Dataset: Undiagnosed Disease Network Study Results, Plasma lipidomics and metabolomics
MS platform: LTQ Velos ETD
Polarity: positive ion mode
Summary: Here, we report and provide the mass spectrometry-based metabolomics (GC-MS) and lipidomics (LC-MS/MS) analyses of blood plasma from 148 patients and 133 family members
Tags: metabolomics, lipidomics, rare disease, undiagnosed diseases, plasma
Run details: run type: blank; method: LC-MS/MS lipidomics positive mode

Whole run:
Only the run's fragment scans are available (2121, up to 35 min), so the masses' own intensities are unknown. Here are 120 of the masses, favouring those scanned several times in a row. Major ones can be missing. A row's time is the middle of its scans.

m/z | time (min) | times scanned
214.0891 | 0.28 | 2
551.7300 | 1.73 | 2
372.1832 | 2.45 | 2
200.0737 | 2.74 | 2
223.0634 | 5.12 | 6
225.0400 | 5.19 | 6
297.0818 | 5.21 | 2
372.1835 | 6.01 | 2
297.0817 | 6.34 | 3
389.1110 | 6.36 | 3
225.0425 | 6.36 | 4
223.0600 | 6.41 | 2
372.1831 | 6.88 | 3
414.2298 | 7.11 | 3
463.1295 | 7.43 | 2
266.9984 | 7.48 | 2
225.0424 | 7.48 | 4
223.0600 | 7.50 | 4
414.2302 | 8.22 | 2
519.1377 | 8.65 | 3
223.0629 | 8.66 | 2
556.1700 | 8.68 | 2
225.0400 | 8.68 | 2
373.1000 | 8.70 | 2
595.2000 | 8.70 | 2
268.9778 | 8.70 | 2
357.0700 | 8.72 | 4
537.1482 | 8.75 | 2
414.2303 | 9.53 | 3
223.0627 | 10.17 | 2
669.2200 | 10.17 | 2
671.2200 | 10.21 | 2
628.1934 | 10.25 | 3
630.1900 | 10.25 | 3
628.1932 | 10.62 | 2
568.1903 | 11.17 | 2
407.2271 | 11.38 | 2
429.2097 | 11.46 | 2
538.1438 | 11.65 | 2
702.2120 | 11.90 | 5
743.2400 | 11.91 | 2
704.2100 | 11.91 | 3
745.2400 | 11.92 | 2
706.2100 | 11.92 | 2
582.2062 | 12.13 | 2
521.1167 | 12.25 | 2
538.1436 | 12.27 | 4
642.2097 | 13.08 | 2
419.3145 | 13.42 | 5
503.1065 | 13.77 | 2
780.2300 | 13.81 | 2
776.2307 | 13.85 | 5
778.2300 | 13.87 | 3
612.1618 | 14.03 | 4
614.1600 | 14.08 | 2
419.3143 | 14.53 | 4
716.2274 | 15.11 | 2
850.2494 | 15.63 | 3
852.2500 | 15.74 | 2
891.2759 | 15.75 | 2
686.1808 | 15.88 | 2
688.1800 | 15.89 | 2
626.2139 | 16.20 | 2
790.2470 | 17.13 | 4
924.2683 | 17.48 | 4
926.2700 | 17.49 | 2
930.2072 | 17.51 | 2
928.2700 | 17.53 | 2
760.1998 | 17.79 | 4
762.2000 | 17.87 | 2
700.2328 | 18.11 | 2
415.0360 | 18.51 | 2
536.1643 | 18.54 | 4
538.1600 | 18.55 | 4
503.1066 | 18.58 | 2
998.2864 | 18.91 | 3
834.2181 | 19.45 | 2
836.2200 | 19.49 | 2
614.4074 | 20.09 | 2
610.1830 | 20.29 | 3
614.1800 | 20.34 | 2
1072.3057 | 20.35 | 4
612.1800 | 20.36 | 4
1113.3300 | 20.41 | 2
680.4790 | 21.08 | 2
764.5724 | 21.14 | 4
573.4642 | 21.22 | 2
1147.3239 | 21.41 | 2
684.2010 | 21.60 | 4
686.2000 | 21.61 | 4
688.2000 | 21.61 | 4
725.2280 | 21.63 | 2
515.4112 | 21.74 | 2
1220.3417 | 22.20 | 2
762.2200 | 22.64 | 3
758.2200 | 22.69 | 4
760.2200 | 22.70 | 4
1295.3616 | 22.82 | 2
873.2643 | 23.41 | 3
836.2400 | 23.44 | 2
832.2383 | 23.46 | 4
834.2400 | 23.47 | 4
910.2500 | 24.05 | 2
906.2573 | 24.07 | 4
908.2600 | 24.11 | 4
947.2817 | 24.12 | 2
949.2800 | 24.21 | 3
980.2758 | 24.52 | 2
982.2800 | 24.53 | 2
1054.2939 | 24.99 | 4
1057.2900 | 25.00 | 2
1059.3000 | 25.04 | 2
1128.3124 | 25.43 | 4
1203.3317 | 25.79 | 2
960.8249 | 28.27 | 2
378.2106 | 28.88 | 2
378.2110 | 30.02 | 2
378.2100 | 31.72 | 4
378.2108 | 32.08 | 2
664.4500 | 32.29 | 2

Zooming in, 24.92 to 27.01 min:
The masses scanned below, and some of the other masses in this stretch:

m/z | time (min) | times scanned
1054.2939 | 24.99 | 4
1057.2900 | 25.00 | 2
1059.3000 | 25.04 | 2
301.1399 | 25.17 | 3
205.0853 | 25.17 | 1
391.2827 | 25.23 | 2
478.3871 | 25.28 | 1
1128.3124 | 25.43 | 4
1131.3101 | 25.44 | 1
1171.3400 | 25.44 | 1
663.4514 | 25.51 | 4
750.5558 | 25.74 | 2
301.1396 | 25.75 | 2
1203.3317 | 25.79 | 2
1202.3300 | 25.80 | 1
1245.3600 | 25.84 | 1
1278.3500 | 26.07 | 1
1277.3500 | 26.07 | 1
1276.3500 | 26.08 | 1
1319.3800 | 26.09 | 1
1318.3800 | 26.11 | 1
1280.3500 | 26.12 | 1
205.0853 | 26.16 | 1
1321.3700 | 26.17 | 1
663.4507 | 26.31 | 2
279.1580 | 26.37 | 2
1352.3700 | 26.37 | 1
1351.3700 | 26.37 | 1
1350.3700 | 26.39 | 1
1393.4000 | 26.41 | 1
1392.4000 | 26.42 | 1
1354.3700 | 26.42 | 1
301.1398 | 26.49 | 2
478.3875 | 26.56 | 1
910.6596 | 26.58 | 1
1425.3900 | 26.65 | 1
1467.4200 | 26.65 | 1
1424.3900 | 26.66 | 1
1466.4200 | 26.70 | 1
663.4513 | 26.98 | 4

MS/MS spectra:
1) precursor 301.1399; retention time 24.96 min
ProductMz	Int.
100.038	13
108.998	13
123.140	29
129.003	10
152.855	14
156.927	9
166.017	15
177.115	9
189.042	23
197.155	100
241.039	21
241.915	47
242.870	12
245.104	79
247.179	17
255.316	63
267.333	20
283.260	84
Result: Ion formula probably C16H22NaO4+. A better scan would help confirm this.

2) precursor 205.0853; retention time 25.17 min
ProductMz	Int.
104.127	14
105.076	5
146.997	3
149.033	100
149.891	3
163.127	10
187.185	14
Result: Ion formula probably C12H13O3+. A better scan would help confirm this. Some main peaks are unassigned, so the spectrum may be mixed.

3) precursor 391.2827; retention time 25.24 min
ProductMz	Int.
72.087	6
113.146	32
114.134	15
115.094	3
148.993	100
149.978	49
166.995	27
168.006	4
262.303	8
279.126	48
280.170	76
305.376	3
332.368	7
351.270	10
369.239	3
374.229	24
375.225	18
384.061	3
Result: Ion formula probably C24H39O4+. A better scan would help confirm this. Some main peaks are unassigned, so the spectrum may be mixed.

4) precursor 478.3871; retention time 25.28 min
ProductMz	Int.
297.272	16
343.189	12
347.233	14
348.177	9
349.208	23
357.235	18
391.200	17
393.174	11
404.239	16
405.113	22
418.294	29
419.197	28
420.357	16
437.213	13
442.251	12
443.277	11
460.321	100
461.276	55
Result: Ion formula probably C29H52NO4+. A better scan would help confirm this. Some main peaks are unassigned, so the spectrum may be mixed.

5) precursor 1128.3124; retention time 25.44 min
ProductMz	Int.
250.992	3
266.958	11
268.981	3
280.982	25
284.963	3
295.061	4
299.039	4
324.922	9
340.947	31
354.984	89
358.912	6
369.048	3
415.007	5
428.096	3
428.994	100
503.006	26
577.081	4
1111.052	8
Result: Reads as siloxane background ion. A better scan would help confirm this. Confidence 0.93.

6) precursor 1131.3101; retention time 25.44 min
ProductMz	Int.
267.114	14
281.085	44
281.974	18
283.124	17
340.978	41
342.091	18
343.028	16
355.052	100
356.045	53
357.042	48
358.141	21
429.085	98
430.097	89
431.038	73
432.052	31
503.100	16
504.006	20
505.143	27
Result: Reads as siloxane background ion. A better scan would help confirm this. Confidence 0.93.

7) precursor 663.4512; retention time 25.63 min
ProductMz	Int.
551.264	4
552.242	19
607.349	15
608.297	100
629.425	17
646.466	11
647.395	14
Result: Ion formula C42H64O4P+; adduct and structure open. A better scan would help confirm this. Some main peaks are unassigned, so the spectrum may be mixed.

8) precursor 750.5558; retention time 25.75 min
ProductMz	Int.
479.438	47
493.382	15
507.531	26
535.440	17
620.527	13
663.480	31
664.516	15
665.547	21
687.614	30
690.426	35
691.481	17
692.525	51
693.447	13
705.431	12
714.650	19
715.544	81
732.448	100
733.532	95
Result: Losses from the precursor: NH3 to 733.532, C3H9N to 691.481.

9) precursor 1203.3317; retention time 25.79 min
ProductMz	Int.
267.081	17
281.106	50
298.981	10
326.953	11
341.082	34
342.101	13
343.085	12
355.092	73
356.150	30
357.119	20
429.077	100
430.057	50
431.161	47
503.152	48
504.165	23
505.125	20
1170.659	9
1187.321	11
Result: Reads as siloxane background ion. A better scan would help confirm this. Confidence 0.93.

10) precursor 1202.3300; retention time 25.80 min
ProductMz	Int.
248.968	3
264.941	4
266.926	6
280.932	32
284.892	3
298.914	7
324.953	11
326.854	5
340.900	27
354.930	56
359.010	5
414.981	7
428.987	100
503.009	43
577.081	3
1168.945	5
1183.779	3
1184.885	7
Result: Reads as siloxane background ion. A better scan would help confirm this. Confidence 0.93.

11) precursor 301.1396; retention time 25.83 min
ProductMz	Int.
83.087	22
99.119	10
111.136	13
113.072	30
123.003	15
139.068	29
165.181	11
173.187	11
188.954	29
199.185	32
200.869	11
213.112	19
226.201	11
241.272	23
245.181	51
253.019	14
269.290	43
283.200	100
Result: Ion formula probably C16H22NaO4+. A better scan would help confirm this.

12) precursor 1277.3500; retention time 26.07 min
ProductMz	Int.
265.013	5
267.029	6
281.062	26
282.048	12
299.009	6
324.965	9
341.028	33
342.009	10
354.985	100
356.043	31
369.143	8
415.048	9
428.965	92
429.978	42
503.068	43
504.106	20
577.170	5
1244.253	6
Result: Reads as siloxane background ion. A better scan would help confirm this. Confidence 0.93.

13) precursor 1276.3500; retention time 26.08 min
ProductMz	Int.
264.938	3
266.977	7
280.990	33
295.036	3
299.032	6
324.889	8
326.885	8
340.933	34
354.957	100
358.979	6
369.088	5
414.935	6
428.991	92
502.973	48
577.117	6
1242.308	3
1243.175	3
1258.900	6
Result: Reads as siloxane background ion. A better scan would help confirm this. Confidence 0.93.

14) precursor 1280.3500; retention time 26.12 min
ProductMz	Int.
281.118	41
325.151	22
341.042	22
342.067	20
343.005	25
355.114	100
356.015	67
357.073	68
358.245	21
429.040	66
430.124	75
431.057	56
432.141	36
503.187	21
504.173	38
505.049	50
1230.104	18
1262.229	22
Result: Reads as siloxane background ion. A better scan would help confirm this. Confidence 0.93.

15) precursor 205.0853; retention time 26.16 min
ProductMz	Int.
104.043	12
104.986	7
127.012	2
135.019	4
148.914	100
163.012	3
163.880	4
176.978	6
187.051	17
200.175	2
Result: Ion formula probably C12H13O3+. A better scan would help confirm this. Some main peaks are unassigned, so the spectrum may be mixed.

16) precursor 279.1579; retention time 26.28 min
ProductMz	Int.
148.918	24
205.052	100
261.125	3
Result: Ion formula C16H23O4+; adduct and structure open. A better scan would help confirm this. Some main peaks are unassigned, so the spectrum may be mixed.

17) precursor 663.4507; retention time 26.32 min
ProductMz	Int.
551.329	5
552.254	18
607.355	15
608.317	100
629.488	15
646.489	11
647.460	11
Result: Ion formula C42H64O4P+; adduct and structure open. A better scan would help confirm this. Some main peaks are unassigned, so the spectrum may be mixed.

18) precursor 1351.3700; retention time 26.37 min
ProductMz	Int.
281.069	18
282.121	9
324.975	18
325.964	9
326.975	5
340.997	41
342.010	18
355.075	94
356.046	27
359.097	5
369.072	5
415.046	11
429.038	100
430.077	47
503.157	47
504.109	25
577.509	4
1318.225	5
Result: Reads as siloxane background ion. A better scan would help confirm this. Confidence 0.93.

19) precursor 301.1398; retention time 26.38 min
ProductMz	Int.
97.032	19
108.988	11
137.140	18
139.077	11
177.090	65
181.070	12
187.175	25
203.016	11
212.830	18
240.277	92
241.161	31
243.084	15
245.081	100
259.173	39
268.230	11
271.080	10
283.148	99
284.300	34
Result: Ion formula probably C16H22NaO4+.

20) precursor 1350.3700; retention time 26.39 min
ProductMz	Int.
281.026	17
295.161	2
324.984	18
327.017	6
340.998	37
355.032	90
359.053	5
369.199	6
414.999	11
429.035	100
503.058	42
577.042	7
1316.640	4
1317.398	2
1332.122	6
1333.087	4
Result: Reads as siloxane background ion. A better scan would help confirm this. Confidence 0.93.

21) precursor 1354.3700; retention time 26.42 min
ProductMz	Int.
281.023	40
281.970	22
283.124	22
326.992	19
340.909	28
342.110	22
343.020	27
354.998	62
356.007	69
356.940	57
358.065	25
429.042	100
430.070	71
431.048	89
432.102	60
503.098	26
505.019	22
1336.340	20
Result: Reads as siloxane background ion. A better scan would help confirm this. Confidence 0.93.

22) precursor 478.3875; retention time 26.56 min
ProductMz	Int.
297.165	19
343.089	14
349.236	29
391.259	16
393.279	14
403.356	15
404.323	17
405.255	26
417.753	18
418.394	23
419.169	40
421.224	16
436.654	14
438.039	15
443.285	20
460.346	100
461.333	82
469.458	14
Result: Ion formula probably C29H52NO4+. A better scan would help confirm this. Some main peaks are unassigned, so the spectrum may be mixed.

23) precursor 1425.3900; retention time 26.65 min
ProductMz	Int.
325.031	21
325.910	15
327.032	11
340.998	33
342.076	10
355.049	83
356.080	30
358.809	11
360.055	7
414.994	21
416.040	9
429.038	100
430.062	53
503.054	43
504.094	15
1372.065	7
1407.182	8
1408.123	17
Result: Reads as siloxane background ion. A better scan would help confirm this. Confidence 0.93.

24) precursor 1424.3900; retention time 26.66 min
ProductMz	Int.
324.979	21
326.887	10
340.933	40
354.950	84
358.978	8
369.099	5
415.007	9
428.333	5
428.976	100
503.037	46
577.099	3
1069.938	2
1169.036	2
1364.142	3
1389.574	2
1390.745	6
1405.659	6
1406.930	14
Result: Reads as siloxane background ion. A better scan would help confirm this. Confidence 0.93.

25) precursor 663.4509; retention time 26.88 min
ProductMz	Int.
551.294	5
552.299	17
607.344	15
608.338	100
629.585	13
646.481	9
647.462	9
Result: Ion formula C42H64O4P+; adduct and structure open. A better scan would help confirm this. Some main peaks are unassigned, so the spectrum may be mixed.

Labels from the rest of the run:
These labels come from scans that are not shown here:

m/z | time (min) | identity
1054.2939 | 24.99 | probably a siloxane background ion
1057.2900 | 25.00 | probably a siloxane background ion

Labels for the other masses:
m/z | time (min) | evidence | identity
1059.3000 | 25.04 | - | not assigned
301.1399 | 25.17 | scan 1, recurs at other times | tentatively C16H22NaO4+ (perhaps background, or a peak's tail)
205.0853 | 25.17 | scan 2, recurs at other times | tentatively C12H13O3+ (the spectrum may be mixed) (perhaps background, or a peak's tail)
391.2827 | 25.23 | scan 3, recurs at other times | tentatively C24H39O4+ (the spectrum may be mixed) (perhaps background, or a peak's tail)
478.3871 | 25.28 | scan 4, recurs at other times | tentatively C29H52NO4+ (the spectrum may be mixed) (perhaps background, or a peak's tail)
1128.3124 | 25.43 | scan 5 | probably a siloxane background ion
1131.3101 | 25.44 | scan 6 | probably a siloxane background ion
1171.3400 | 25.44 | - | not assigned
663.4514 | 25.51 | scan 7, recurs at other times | probably C42H64O4P+ (the spectrum may be mixed) (perhaps background, or a peak's tail)
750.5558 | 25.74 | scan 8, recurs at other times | not assigned (perhaps background, or a peak's tail)
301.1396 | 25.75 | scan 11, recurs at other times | tentatively C16H22NaO4+ (perhaps background, or a peak's tail)
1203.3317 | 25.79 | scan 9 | probably a siloxane background ion
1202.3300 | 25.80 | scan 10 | probably a siloxane background ion
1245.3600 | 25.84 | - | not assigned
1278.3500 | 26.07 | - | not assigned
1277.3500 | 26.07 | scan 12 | probably a siloxane background ion
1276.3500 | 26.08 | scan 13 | probably a siloxane background ion
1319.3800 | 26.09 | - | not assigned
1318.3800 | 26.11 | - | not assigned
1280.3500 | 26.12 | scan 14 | probably a siloxane background ion
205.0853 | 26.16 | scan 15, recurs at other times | tentatively C12H13O3+ (the spectrum may be mixed) (perhaps background, or a peak's tail)
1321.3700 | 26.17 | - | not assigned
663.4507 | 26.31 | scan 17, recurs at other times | probably C42H64O4P+ (the spectrum may be mixed) (perhaps background, or a peak's tail)
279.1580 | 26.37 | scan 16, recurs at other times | probably C16H23O4+ (the spectrum may be mixed) (perhaps background, or a peak's tail)
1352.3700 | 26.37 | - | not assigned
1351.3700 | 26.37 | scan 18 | probably a siloxane background ion
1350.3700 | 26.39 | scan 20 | probably a siloxane background ion
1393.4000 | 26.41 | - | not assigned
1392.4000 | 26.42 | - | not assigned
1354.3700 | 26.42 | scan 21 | probably a siloxane background ion
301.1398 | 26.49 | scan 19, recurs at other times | tentatively C16H22NaO4+ (perhaps background, or a peak's tail)
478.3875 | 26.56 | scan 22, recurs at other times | tentatively C29H52NO4+ (the spectrum may be mixed) (perhaps background, or a peak's tail)
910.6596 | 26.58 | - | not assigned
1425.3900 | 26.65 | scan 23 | probably a siloxane background ion
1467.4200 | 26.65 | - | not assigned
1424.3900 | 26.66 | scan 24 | probably a siloxane background ion
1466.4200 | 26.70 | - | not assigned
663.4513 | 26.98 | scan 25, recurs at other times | probably C42H64O4P+ (the spectrum may be mixed) (perhaps background, or a peak's tail)